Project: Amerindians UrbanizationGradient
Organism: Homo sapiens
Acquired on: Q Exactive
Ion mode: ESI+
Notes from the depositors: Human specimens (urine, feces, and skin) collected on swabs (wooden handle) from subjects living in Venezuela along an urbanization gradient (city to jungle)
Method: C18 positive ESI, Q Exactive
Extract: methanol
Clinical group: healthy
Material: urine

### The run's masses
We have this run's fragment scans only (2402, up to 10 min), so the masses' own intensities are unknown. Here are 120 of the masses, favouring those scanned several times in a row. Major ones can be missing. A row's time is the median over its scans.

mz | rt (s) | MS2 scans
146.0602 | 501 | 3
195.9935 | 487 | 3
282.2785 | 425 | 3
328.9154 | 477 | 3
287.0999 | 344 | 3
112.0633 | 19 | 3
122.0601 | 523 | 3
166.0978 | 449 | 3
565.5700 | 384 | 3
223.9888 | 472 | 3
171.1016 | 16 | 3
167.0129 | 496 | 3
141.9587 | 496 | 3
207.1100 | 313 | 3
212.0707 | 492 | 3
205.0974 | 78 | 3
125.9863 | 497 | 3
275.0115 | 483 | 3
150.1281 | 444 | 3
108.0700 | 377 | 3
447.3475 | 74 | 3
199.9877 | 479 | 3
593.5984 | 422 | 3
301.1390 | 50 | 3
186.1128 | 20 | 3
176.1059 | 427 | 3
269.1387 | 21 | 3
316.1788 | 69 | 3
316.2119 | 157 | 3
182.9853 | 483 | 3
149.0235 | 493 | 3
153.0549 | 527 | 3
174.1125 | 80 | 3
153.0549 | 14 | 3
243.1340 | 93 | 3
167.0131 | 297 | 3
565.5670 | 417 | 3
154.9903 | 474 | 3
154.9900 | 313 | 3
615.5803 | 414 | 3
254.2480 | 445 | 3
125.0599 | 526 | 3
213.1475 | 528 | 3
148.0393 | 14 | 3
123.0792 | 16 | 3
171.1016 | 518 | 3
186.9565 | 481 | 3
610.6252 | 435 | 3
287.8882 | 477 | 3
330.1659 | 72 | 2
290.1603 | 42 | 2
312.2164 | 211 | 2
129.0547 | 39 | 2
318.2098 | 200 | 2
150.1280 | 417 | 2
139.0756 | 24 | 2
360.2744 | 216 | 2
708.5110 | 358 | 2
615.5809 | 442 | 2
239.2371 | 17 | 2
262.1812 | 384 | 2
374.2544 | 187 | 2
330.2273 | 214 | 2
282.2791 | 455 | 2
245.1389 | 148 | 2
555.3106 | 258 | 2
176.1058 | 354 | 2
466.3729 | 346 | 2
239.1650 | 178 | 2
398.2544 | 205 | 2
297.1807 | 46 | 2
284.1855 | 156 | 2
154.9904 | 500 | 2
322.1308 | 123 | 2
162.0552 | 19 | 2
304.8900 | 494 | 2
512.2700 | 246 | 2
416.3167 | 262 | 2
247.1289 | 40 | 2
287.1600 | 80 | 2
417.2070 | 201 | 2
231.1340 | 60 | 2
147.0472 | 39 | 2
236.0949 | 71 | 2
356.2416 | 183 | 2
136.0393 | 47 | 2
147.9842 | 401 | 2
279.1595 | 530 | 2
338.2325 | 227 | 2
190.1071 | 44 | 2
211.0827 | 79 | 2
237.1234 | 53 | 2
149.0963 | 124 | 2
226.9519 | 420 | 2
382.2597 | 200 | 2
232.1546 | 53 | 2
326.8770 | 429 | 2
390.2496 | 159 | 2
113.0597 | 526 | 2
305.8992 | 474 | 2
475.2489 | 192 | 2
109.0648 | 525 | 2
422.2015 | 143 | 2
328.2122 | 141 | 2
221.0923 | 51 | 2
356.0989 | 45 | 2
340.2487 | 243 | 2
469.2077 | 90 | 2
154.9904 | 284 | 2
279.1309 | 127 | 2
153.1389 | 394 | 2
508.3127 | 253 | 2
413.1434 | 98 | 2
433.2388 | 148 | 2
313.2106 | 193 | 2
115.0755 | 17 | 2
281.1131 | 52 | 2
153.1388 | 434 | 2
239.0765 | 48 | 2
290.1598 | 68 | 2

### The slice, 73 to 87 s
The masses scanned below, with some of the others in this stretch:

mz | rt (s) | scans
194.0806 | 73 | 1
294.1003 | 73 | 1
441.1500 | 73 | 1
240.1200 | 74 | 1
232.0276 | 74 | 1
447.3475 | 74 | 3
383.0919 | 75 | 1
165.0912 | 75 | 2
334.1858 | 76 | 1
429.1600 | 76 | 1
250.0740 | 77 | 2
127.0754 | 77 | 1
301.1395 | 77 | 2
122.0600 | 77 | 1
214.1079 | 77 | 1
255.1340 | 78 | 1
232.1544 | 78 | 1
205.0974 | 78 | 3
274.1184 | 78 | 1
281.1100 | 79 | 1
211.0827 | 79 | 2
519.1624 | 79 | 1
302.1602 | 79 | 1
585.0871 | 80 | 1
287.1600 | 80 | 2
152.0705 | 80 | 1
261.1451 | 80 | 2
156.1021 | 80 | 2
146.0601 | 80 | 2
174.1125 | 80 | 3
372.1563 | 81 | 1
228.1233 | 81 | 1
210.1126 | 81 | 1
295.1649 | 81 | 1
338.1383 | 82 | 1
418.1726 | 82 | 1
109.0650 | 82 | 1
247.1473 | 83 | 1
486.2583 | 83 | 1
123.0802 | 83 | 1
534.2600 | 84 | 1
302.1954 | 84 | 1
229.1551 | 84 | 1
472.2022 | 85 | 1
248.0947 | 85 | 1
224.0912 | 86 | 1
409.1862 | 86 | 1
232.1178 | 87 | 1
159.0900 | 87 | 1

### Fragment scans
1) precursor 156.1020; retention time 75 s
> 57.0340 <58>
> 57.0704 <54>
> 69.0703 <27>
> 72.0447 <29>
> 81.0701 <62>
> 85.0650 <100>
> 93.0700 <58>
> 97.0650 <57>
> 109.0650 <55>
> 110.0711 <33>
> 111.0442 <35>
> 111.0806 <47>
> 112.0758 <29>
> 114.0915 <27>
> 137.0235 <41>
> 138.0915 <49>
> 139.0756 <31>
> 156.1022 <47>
The ion is C8H14NO2+.
Annotated peaks:
- 57.0340 = C3H5O+
- 57.0704 = C4H9+
- 69.0703 = C5H9+
- 72.0447 = C3H6NO+
- 81.0701 = C6H9+
- 85.0650 = C5H9O+
- 93.0700 = C7H9+
- 97.0650 = C6H9O+
- 109.0650 = C7H9O+
- 111.0442 = C6H7O2+
- 111.0806 = C7H11O+
- 112.0758 = C6H10NO+
- 114.0915 = C6H12NO+
- 138.0915 = C8H12NO+
- 139.0756 = C8H11O2+
- 156.1022 = precursor

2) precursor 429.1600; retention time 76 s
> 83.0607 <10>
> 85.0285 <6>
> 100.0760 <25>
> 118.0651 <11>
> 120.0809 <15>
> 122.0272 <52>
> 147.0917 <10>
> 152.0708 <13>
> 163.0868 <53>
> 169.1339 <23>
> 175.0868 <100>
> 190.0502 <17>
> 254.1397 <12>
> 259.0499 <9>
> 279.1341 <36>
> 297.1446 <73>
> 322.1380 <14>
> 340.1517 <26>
Fragments with one fitting formula: 169.1339 C9H17N2O+, 152.0708 C8H10NO2+, 147.0917 C9H11N2+, 120.0809 C8H10N+, 118.0651 C8H8N+, 100.0760 C5H10NO+, 85.0285 C4H5O2+, 83.0607 C4H7N2+. Often a marker: 120.0809 (phenylalanine immonium); isomers are possible.

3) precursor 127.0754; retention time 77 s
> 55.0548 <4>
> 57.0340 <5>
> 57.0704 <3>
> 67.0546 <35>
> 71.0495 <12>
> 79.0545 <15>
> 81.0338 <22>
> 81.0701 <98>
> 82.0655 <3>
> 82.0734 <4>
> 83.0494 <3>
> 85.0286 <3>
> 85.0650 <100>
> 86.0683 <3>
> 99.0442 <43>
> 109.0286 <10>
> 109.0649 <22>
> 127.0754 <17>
The ion is C7H11O2+.
Annotated peaks:
- 57.0340 = C3H5O+
- 67.0546 = C5H7+
- 71.0495 = C4H7O+
- 79.0545 = C6H7+
- 81.0338 = C5H5O+
- 81.0701 = C6H9+
- 85.0650 = C5H9O+
- 99.0442 = C5H7O2+
- 109.0649 = C7H9O+
- 127.0754 = precursor

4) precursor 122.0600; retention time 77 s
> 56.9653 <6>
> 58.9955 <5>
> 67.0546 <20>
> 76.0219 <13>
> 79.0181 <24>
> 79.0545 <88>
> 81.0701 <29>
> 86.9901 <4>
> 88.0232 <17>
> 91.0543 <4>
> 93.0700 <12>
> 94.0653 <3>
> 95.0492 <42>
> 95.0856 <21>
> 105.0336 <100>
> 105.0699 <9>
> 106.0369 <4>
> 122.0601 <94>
The ion is C7H8NO+.
Annotated peaks:
- 67.0546 = C5H7+
- 79.0181 = C5H3O+
- 79.0545 = C6H7+
- 95.0492 = C6H7O+
- 105.0336 = C7H5O+
- 122.0601 = precursor

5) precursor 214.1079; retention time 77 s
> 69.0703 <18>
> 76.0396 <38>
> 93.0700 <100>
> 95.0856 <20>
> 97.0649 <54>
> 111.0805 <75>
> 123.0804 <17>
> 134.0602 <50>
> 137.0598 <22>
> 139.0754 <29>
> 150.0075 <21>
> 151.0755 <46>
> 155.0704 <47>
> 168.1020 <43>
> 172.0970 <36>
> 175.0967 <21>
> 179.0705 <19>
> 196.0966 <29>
C10H16NO4+; most likely C10H15NO4 as [M+H]+. No structure assigned.
Annotated peaks:
- 69.0703 = C5H9+
- 76.0396 = C2H6NO2+
- 93.0700 = C7H9+
- 95.0856 = C7H11+
- 97.0649 = C6H9O+
- 111.0805 = C7H11O+
- 123.0804 = C8H11O+
- 134.0602 = C8H8NO+
- 137.0598 = C8H9O2+
- 139.0754 = C8H11O2+
- 151.0755 = C9H11O2+
- 155.0704 = C8H11O3+
- 168.1020 = C9H14NO2+
- 172.0970 = C8H14NO3+
- 175.0967 = C8H15O4+
- 179.0705 = C10H11O3+
- 196.0966 = C10H14NO3+

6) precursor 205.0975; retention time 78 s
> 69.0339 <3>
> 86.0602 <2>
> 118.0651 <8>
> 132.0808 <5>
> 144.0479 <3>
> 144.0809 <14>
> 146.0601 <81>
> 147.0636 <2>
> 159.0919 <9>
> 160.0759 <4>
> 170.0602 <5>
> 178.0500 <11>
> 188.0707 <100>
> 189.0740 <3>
Level 2: Tryptophan | C11H12N2O2 | [M+H]+ | NC(Cc1c[nH]c2ccccc12)C(=O)O The spectrum does not separate it from O=C(O)CNCc1c[nH]c2ccccc12.
Annotated peaks:
- 118.0651 = C8H8N+
- 132.0808 = C9H10N+
- 144.0809 = C10H10N+
- 146.0601 = C9H8NO+
- 159.0919 = C10H11N2+
- 160.0759 = C10H10NO+
- 170.0602 = C11H8NO+
- 188.0707 = C11H10NO2+

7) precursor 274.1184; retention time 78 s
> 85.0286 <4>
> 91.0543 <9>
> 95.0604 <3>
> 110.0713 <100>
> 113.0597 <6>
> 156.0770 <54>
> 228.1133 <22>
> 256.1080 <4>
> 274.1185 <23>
Level 2: C14H15N3O3 | [M+H]+ | O=C(Cc1ccccc1)NC(Cc1cnc[nH]1)C(=O)O.
Annotated peaks:
- 91.0543 = C7H7+ benzyl/tropylium
- 95.0604 = C5H7N2+
- 110.0713 = C5H8N3+ histidine immonium
- 156.0770 = C6H10N3O2+
- 228.1133 = C13H14N3O+
- 256.1080 = C14H14N3O2+
- 274.1185 = precursor

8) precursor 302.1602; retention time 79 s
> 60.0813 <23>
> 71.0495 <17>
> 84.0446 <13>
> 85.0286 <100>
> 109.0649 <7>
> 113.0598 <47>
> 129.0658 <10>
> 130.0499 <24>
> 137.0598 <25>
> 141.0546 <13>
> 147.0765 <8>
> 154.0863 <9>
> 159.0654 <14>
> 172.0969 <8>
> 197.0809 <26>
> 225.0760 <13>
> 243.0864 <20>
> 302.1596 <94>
Lipid: CAR 7:2;O2 (C14H23NO6, [M+H]+). Only the carbons, unsaturation and extra oxygens of the chain are known.
Annotated peaks:
- 60.0813 = C3H10N+
- 71.0495 = C4H7O+
- 84.0446 = C4H6NO+
- 85.0286 = C4H5O2+
- 109.0649 = C7H9O+
- 113.0598 = C6H9O2+
- 130.0499 = C5H8NO3+
- 137.0598 = C8H9O2+
- 141.0546 = C7H9O3+
- 154.0863 = C8H12NO2+
- 159.0654 = C7H11O4+
- 172.0969 = C8H14NO3+
- 197.0809 = C10H13O4+
- 225.0760 = C11H13O5+
- 243.0864 = C11H15O6+
- 302.1596 = precursor

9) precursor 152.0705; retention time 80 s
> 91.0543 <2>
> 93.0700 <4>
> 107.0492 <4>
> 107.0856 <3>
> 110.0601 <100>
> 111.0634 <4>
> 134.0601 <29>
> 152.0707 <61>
The ion is C8H10NO2+.
Annotated peaks:
- 93.0700 = C7H9+
- 110.0601 = C6H8NO+
- 134.0601 = C8H8NO+
- 152.0707 = precursor

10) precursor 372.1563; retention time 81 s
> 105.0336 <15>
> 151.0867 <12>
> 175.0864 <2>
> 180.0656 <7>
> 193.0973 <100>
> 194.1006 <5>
Best ion formula, uncertain: C19H22N3O5+.
Annotated peaks:
- 105.0336 = C7H5O+
- 151.0867 = C8H11N2O+
- 180.0656 = C9H10NO3+
- 193.0973 = C10H13N2O2+

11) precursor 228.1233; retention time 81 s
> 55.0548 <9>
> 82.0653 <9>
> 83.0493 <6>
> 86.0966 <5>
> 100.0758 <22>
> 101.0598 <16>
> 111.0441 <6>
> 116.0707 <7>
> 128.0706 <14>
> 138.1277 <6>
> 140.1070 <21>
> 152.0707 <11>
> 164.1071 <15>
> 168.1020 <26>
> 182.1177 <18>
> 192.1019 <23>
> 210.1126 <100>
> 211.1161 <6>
C11H18NO4+; most likely C11H17NO4 as [M+H]+. No structure assigned.
Annotated peaks:
- 55.0548 = C4H7+
- 82.0653 = C5H8N+
- 83.0493 = C5H7O+
- 86.0966 = C5H12N+
- 100.0758 = C5H10NO+
- 101.0598 = C5H9O2+
- 111.0441 = C6H7O2+
- 116.0707 = C5H10NO2+
- 128.0706 = C6H10NO2+
- 138.1277 = C9H16N+
- 140.1070 = C8H14NO+
- 152.0707 = C8H10NO2+
- 164.1071 = C10H14NO+
- 168.1020 = C9H14NO2+
- 182.1177 = C10H16NO2+
- 192.1019 = C11H14NO2+
- 210.1126 = C11H16NO3+

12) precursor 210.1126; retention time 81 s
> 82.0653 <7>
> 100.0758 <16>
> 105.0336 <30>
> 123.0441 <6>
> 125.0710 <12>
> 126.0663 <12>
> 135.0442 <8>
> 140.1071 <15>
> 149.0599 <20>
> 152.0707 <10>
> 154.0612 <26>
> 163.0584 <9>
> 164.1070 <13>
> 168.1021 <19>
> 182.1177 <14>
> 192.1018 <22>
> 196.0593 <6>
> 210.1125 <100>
Appears at about the same time as scan 11, and together they fit one molecule, C11H17NO4, as [M+H]+ there and [M+H-H2O]+ here. The ion is then C11H16NO3+.
Annotated peaks:
- 82.0653 = C5H8N+
- 100.0758 = C5H10NO+
- 105.0336 = C7H5O+
- 123.0441 = C7H7O2+
- 135.0442 = C8H7O2+
- 140.1071 = C8H14NO+
- 149.0599 = C9H9O2+
- 152.0707 = C8H10NO2+
- 164.1070 = C10H14NO+
- 168.1021 = C9H14NO2+
- 182.1177 = C10H16NO2+
- 192.1018 = C11H14NO2+
- 210.1125 = precursor

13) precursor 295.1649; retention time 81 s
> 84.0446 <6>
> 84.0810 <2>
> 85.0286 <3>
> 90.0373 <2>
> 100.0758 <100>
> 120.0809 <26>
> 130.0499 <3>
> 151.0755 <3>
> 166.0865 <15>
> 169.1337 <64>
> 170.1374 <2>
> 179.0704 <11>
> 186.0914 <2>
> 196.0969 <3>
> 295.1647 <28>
[M+H]+ of C15H22N2O4; a weak lead is Ile-Tyr, CCC(C)C(N)C(=O)NC(Cc1ccc(O)cc1)C(=O)O or something close to it. A better scan would help confirm this.
Annotated peaks:
- 84.0446 = C4H6NO+
- 100.0758 = C5H10NO+
- 120.0809 = C8H10N+
- 166.0865 = C9H12NO2+
- 169.1337 = C9H17N2O+
- 179.0704 = C10H11O3+
- 295.1647 = precursor

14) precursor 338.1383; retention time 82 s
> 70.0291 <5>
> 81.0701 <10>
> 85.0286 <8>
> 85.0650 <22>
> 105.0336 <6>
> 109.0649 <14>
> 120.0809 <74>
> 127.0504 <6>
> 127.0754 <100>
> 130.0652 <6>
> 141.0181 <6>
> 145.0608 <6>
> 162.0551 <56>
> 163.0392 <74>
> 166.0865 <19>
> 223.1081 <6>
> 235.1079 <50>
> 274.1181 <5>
Ranked ion formulas (unconfirmed): C12H24N3O6S+, score 0.30. Fragments with one fitting formula: 145.0608 C5H9N2O3+, 130.0652 C9H8N+, 127.0504 C5H7N2O2+, 120.0809 C8H10N+, 109.0649 C7H9O+, 85.0650 C5H9O+, 85.0286 C4H5O2+, 81.0701 C6H9+, 70.0291 C3H4NO+. Often a marker: 120.0809 (phenylalanine immonium); isomers are possible.

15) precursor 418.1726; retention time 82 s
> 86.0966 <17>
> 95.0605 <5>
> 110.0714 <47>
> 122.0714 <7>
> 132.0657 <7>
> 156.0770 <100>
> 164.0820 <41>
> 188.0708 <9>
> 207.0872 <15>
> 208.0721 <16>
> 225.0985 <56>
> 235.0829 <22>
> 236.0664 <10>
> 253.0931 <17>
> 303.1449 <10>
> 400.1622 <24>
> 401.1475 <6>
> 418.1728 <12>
[M+H]+ of C19H23N5O6; a weak lead is NC(CC(=O)O)C(=O)NC(Cc1cnc[nH]1)C(=O)NC(Cc1ccccc1)C(=O)O or something close to it.
Annotated peaks:
- 86.0966 = C5H12N+
- 95.0605 = C5H7N2+
- 110.0714 = C5H8N3+
- 122.0714 = C6H8N3+
- 132.0657 = C5H10NO3+
- 156.0770 = C6H10N3O2+
- 164.0820 = C8H10N3O+
- 188.0708 = C11H10NO2+
- 208.0721 = C9H10N3O3+
- 225.0985 = C9H13N4O3+
- 235.0829 = C10H11N4O3+
- 236.0664 = C10H10N3O4+
- 253.0931 = C10H13N4O4+
- 303.1449 = C15H19N4O3+
- 400.1622 = C19H22N5O5+
- 401.1475 = C19H21N4O6+
- 418.1728 = precursor
Possible structures for C19H23N5O6 [M+H]+ (probability):
- 0.26 NC(CC(=O)O)C(=O)NC(Cc1cnc[nH]1)C(=O)NC(Cc1ccccc1)C(=O)O
- 0.74 none of these

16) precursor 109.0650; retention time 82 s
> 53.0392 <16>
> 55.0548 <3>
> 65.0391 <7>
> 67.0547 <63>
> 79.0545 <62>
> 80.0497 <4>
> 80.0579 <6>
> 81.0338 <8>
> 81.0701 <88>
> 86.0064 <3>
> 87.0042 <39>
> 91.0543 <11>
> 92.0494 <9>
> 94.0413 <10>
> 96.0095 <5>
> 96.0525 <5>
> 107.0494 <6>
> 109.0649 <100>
The ion is C7H9O+.
Annotated peaks:
- 53.0392 = C4H5+
- 65.0391 = C5H5+
- 67.0547 = C5H7+
- 79.0545 = C6H7+
- 81.0338 = C5H5O+
- 81.0701 = C6H9+
- 91.0543 = C7H7+
- 94.0413 = C6H6O+•
- 109.0649 = precursor

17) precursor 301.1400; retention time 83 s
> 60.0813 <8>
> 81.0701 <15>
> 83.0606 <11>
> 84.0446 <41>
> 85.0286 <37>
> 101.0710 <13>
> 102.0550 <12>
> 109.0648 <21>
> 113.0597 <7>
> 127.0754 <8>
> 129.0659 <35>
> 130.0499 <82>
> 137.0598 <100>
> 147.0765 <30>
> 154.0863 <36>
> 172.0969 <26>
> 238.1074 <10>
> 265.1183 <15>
C13H21N2O6+; most likely C13H20N2O6 as [M+H]+. No structure assigned.
Annotated peaks:
- 60.0813 = C3H10N+
- 81.0701 = C6H9+
- 83.0606 = C4H7N2+
- 84.0446 = C4H6NO+
- 85.0286 = C4H5O2+
- 101.0710 = C4H9N2O+
- 102.0550 = C4H8NO2+
- 109.0648 = C7H9O+
- 113.0597 = C6H9O2+
- 127.0754 = C7H11O2+
- 129.0659 = C5H9N2O2+
- 130.0499 = C5H8NO3+
- 137.0598 = C8H9O2+
- 147.0765 = C5H11N2O3+
- 154.0863 = C8H12NO2+
- 172.0969 = C8H14NO3+
- 238.1074 = C12H16NO4+
- 265.1183 = C13H17N2O4+

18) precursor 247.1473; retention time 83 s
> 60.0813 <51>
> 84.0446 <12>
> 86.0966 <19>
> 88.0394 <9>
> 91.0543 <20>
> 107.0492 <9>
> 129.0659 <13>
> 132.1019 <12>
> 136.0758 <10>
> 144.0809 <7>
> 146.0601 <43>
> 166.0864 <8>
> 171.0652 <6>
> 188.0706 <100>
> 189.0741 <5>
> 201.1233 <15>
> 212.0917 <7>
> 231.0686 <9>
Fragments with one fitting formula: 129.0659 C5H9N2O2+, 91.0543 C7H7+, 88.0394 C3H6NO2+, 86.0966 C5H12N+, 84.0446 C4H6NO+, 60.0813 C3H10N+. Often a marker: 91.0543 (benzyl or tropylium), 86.0966 (leucine or isoleucine immonium); isomers are possible.

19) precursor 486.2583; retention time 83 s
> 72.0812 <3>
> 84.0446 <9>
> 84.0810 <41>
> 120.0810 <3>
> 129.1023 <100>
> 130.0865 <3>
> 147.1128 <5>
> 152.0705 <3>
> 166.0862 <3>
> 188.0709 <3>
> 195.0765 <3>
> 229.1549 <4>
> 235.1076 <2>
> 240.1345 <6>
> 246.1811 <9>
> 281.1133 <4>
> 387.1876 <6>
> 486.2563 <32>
The ion is C21H36N5O8+.
Annotated peaks:
- 84.0446 = C4H6NO+
- 84.0810 = C5H10N+
- 129.1023 = C6H13N2O+
- 147.1128 = C6H15N2O2+
- 240.1345 = C11H18N3O3+
- 246.1811 = C11H24N3O3+
- 387.1876 = C16H27N4O7+
- 486.2563 = precursor

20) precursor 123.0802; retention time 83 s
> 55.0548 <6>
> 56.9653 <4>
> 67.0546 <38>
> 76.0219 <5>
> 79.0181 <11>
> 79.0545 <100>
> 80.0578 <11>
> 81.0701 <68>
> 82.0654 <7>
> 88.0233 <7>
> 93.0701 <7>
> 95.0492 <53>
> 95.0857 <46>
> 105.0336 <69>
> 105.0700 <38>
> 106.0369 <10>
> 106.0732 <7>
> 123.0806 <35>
The ion is C8H11O+. May be an in-source fragment.
Annotated peaks:
- 55.0548 = C4H7+
- 67.0546 = C5H7+
- 79.0181 = C5H3O+
- 79.0545 = C6H7+
- 81.0701 = C6H9+
- 93.0701 = C7H9+
- 95.0492 = C6H7O+
- 95.0857 = C7H11+
- 105.0700 = C8H9+
- 123.0806 = precursor

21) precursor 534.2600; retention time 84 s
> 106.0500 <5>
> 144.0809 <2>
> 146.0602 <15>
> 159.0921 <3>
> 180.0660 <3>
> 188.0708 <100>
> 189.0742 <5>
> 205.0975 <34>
The ion is C25H36N5O8+.
Annotated peaks:
- 106.0500 = C3H8NO3+
- 146.0602 = C9H8NO+
- 188.0708 = C11H10NO2+
- 205.0975 = C11H13N2O2+

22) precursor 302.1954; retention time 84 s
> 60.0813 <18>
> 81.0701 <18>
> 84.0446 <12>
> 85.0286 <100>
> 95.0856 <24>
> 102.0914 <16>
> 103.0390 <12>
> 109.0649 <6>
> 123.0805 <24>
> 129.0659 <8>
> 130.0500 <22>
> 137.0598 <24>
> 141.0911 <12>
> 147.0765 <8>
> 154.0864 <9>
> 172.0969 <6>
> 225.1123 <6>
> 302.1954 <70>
Fragments are those of a acylcarnitine. Mass fits CAR 8:1;O, C15H27NO5, as [M+H]+.
Annotated peaks:
- 60.0813 = C3H10N+
- 81.0701 = C6H9+
- 84.0446 = C4H6NO+
- 85.0286 = C4H5O2+
- 95.0856 = C7H11+
- 102.0914 = C5H12NO+
- 103.0390 = C4H7O3+
- 109.0649 = C7H9O+
- 123.0805 = C8H11O+
- 130.0500 = C5H8NO3+
- 137.0598 = C8H9O2+
- 141.0911 = C8H13O2+
- 154.0864 = C8H12NO2+
- 172.0969 = C8H14NO3+
- 225.1123 = C12H17O4+
- 302.1954 = precursor

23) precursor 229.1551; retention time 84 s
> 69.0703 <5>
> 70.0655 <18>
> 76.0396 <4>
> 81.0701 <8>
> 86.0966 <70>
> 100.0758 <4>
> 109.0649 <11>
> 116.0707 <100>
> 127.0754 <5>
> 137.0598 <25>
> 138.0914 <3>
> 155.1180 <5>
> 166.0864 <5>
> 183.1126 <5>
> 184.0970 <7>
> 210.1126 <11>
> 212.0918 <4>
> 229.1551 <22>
[M+H]+ of C11H20N2O3. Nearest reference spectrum H-Ile-Pro-OH, O=C(C(N)C(C)CC)N1CCCC1C(=O)O; the fit is partial, so an isomer is as likely.
Annotated peaks:
- 69.0703 = C5H9+
- 70.0655 = C4H8N+
- 86.0966 = C5H12N+
- 116.0707 = C5H10NO2+
- 183.1126 = C9H15N2O2+
- 229.1551 = precursor

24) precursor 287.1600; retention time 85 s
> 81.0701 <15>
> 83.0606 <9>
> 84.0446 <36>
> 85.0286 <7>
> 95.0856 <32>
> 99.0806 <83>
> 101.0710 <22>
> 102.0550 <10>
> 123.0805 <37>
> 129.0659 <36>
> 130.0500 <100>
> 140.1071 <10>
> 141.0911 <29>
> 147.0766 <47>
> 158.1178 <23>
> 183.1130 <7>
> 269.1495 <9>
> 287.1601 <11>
C13H23N2O5+; most likely C13H22N2O5 as [M+H]+. No structure assigned.
Annotated peaks:
- 81.0701 = C6H9+
- 83.0606 = C4H7N2+
- 84.0446 = C4H6NO+
- 85.0286 = C4H5O2+
- 95.0856 = C7H11+
- 99.0806 = C6H11O+
- 101.0710 = C4H9N2O+
- 102.0550 = C4H8NO2+
- 123.0805 = C8H11O+
- 129.0659 = C5H9N2O2+
- 130.0500 = C5H8NO3+
- 140.1071 = C8H14NO+
- 141.0911 = C8H13O2+
- 147.0766 = C5H11N2O3+
- 158.1178 = C8H16NO2+
- 183.1130 = C9H15N2O2+
- 269.1495 = C13H21N2O4+
- 287.1601 = precursor

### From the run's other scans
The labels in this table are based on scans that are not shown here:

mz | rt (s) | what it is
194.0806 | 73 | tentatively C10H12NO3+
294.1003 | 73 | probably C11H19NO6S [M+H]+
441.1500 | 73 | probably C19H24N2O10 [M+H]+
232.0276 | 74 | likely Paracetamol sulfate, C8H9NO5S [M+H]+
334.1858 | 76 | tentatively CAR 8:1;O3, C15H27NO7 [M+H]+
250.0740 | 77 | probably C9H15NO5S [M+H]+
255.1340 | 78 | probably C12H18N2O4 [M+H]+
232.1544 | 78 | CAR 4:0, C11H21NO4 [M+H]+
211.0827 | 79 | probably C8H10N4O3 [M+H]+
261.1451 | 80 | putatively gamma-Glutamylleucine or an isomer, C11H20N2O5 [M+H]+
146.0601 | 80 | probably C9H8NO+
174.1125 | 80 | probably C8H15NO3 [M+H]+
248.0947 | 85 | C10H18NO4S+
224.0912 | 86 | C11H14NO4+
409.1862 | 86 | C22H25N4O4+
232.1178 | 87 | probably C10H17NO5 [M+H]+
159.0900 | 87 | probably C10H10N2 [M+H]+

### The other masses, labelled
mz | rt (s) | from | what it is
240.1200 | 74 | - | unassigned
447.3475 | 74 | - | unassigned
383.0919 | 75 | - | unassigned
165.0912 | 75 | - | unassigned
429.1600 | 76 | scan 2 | unassigned
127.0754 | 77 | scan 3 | C7H11O2+
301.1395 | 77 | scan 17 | probably C13H20N2O6 [M+H]+
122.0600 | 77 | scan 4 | C7H8NO+
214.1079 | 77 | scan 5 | probably C10H15NO4 [M+H]+
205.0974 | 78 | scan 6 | putatively Tryptophan or an isomer, C11H12N2O2 [M+H]+
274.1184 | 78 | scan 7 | putatively O=C(Cc1ccccc1)NC(Cc1cnc[nH]1)C(=O)O, C14H15N3O3 [M+H]+
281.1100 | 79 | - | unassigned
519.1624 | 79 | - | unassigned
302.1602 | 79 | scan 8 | CAR 7:2;O2, C14H23NO6 [M+H]+
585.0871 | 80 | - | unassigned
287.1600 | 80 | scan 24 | probably C13H22N2O5 [M+H]+
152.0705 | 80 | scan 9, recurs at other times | C8H10NO2+ (perhaps background, or a peak's tail)
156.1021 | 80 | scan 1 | C8H14NO2+
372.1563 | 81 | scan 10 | tentatively C19H22N3O5+
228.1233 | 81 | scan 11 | probably C11H17NO4 [M+H]+
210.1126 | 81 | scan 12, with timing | probably [M+H-H2O]+ of the molecule that gives 228.1233 (C11H17NO4)
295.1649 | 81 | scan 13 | tentatively Ile-Tyr or an isomer, C15H22N2O4 [M+H]+
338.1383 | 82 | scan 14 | unassigned
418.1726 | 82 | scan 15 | tentatively NC(CC(=O)O)C(=O)NC(Cc1cnc[nH]1)C(=O)NC(Cc1ccccc1)C(=O)O or an isomer, C19H23N5O6 [M+H]+
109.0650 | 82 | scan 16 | C7H9O+
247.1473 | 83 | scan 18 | unassigned
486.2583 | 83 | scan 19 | C21H36N5O8+
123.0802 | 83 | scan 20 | C8H11O+
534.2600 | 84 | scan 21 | C25H36N5O8+
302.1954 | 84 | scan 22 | CAR 8:1;O, C15H27NO5 [M+H]+
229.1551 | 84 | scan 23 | tentatively H-Ile-Pro-OH or an isomer, C11H20N2O3 [M+H]+
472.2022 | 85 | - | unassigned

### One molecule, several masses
- At 81 s, 2 masses probably come from one molecule, C11H17NO4: 228.1233 [M+H]+ and 210.1126 [M+H-H2O]+.